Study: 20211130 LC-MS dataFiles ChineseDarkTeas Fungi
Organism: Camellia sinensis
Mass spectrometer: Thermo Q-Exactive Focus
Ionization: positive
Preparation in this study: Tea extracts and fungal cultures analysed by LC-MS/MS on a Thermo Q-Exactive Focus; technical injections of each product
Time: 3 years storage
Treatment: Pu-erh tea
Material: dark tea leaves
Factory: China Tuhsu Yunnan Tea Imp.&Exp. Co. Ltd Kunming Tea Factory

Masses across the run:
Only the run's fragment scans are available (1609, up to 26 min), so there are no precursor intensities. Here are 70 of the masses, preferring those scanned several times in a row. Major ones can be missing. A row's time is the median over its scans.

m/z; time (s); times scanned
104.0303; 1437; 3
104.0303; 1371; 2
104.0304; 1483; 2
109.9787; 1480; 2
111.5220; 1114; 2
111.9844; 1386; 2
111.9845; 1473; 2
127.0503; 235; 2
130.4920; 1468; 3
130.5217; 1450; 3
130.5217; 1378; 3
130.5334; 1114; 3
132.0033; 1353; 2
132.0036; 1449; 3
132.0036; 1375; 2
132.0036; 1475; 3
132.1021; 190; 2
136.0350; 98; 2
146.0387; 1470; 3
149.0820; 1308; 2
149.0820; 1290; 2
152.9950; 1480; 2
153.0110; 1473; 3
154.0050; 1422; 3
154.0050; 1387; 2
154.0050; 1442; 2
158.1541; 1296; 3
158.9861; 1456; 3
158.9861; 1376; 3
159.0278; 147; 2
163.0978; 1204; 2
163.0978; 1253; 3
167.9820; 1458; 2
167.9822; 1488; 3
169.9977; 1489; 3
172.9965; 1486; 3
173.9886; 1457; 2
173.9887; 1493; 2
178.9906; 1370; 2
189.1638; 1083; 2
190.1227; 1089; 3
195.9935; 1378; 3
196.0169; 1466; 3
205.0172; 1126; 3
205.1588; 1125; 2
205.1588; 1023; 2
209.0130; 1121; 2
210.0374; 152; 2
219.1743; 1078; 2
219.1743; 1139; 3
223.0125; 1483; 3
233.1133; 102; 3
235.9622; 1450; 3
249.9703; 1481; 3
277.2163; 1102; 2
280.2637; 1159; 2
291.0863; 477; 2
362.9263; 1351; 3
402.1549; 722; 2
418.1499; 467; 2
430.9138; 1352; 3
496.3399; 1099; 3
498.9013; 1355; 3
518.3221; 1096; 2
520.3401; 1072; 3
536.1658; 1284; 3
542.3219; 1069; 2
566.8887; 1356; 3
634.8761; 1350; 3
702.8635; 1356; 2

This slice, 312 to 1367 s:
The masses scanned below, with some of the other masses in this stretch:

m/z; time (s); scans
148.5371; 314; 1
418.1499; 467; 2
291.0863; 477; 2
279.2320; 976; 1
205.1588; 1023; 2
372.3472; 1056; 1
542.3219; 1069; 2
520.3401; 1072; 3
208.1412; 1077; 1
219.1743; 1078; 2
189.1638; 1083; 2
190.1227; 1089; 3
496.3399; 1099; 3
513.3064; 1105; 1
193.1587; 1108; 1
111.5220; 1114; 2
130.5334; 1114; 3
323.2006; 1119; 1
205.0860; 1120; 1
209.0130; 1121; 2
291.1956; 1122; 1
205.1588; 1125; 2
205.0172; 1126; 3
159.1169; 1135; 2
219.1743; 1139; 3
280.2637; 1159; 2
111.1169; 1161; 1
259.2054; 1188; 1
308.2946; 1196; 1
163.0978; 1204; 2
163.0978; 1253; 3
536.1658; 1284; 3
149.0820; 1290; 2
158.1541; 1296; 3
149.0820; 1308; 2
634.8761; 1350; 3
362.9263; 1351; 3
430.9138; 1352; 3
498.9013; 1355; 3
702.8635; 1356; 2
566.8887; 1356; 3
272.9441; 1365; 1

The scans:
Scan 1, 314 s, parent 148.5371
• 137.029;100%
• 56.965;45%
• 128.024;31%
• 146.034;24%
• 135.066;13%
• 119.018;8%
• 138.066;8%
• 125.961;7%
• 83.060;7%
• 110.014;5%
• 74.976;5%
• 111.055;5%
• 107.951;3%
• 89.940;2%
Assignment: Formula: undetermined. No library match.

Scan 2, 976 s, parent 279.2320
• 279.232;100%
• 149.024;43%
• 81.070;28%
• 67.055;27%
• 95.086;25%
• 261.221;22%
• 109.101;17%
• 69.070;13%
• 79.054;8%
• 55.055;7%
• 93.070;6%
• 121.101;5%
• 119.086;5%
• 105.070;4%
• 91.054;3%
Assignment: Neutral losses: H2O to 261.221. Fragment formulas: 261.221 C18H29O+, 109.101 C8H13+, 95.086 C7H11+, 81.070 C6H9+, 69.070 C5H9+, 67.055 C5H7+. Composition C18H31O2+; not identified further. Likely class: Fatty Acyls.

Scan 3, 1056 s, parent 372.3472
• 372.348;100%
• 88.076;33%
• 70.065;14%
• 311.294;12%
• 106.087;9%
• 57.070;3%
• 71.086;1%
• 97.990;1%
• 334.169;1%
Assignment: Assigned ions: 311.294 C20H39O2+, 106.087 C4H12NO2+, 88.076 C4H10NO+, 70.065 C4H8N+. C22H46NO3+; most likely C22H45NO3 as [M+H]+. No structure assigned. Likely class: Fatty Acyls.

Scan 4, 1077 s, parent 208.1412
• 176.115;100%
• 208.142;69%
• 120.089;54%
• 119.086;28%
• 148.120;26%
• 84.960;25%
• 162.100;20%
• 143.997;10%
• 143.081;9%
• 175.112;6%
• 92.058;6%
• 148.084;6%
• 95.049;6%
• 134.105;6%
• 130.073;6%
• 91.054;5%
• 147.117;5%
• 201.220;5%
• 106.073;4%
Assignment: Neutral losses: CH4O to 176.115, C2H6O to 162.100, C2H4O2 to 148.120. Composition C13H19O2+; not identified further. The selected precursor is its M+1 isotope peak.

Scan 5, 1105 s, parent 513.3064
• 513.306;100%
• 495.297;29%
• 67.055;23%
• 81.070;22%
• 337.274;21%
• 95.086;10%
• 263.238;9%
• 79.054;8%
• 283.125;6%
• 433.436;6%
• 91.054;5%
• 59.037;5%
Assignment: Tentative composition C27H45O9+.

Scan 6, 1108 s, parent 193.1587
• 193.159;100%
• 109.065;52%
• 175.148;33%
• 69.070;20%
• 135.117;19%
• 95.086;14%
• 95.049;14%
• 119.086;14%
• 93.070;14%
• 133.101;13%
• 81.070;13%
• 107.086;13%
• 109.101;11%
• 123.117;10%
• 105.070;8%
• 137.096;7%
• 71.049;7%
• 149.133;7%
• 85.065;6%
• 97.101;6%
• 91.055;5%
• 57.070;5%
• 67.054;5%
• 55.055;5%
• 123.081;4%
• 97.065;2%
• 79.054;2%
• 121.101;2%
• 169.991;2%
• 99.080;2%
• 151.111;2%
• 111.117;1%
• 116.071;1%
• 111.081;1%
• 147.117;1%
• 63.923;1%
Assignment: Assigned ions: 175.148 C13H19+, 109.065 C7H9O+. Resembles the [M+H-2H2O]+ spectrum of 12-Hydroxy lauric acid (O=C(O)CCCCCCCCCCCO, m/z 181.1587); the precursor differs by +C. That gives C13H21O+. The scaffold is a hypothesis.

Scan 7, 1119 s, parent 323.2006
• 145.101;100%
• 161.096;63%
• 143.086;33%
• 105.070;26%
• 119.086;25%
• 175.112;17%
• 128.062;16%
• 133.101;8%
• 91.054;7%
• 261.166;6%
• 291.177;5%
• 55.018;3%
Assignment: Fragments: 161.096 C11H13O+, 145.101 C11H13+, 143.086 C11H11+, 105.070 C8H9+. Composition C22H27O2+; not identified further.

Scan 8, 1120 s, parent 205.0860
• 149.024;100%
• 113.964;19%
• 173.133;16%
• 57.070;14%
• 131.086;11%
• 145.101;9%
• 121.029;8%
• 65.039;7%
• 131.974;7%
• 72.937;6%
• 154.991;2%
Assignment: Peaks explained: 149.024 C8H5O3+, 131.086 C10H11+, 121.029 C7H5O2+, 65.039 C5H5+, 57.070 C4H9+. Composition C12H13O3+; not identified further. Likely class: Benzene and substituted derivatives.

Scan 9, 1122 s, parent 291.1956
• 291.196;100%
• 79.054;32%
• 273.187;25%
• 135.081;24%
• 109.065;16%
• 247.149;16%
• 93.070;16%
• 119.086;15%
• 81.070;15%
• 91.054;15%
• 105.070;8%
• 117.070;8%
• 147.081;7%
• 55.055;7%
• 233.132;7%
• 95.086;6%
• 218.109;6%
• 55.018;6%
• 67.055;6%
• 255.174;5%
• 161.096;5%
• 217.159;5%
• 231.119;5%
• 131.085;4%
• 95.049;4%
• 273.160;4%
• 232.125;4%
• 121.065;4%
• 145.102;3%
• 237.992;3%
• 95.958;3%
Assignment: Assigned product ions: 135.081 C9H11O+, 109.065 C7H9O+, 93.070 C7H9+, 79.054 C6H7+. Composition C18H27O3+; not identified further.

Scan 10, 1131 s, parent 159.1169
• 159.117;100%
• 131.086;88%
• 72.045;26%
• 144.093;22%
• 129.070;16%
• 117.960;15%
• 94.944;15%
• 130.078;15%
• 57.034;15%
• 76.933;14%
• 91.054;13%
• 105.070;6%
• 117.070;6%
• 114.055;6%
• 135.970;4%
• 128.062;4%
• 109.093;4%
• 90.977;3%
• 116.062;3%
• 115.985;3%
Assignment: Neutral losses: C2H4 to 131.086, C5H8 to 91.054. Assigned ions: 131.086 C10H11+, 129.070 C10H9+, 91.054 C7H7+. Tentative composition C12H15+.

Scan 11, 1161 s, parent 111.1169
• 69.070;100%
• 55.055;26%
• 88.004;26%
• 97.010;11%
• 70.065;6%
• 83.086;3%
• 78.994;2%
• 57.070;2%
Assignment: Fragments: 69.070 C5H9+, 55.055 C4H7+. Composition C8H15+; not identified further.

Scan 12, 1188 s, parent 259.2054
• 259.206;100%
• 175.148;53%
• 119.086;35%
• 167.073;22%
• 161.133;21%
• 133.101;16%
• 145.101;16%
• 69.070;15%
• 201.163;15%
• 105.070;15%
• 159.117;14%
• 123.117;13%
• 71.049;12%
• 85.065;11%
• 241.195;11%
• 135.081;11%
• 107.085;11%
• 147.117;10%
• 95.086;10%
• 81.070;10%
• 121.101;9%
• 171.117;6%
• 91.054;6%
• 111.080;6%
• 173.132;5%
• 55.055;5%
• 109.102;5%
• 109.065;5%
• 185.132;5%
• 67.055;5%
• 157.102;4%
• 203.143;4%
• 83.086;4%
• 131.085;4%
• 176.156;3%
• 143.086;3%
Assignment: Fragment formulas: 175.148 C13H19+, 161.133 C12H17+, 133.101 C10H13+, 119.086 C9H11+. Composition C18H27O+; not identified further. Likely class: Prenol lipids.

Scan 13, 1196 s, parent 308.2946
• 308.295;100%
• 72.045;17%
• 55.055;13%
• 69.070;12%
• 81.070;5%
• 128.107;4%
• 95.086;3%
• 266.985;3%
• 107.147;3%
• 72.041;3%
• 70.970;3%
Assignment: Assigned ions: 72.045 C3H6NO+, 55.055 C4H7+. Tentative composition C20H38NO+.

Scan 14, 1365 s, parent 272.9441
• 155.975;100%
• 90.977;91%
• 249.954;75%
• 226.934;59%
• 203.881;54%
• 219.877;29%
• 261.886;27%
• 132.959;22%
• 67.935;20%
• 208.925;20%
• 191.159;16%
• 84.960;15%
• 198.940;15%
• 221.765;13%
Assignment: Reads as inorganic or metal-containing ion.

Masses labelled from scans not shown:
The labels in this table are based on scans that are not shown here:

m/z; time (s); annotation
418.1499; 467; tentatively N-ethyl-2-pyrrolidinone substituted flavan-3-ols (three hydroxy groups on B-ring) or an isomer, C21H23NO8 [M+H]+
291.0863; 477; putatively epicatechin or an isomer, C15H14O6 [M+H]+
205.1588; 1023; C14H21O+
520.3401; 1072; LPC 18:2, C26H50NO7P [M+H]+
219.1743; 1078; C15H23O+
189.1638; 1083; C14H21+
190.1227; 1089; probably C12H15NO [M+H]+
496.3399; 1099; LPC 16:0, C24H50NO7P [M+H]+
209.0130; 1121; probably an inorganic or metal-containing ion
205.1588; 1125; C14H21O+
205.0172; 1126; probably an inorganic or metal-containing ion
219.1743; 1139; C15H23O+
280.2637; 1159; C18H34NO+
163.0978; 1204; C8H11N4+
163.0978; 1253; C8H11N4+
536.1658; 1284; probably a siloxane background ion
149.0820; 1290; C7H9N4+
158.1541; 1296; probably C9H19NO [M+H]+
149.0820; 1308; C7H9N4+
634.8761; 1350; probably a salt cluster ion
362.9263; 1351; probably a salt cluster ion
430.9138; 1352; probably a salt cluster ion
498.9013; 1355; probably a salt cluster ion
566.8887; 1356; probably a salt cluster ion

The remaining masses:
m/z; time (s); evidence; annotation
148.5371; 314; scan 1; unlabelled
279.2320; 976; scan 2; C18H31O2+
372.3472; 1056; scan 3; probably C22H45NO3 [M+H]+
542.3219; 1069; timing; probably [M+Na]+ of the molecule that gives 520.3401 (LPC 18:2)
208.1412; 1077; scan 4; perhaps an isotope peak of C13H19O2+
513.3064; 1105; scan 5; tentatively C27H45O9+
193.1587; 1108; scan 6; C13H21O+
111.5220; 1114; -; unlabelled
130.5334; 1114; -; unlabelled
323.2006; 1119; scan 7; C22H27O2+
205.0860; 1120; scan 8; C12H13O3+
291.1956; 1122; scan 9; C18H27O3+
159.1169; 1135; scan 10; tentatively C12H15+
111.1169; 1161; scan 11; C8H15+
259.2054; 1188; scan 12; C18H27O+
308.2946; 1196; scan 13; tentatively C20H38NO+
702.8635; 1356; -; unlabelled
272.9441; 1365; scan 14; probably an inorganic or metal-containing ion

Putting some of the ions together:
- At 1072 s, 2 masses probably come from one molecule, LPC 18:2 (C26H50NO7P): 520.3401 [M+H]+ and 542.3219 [M+Na]+.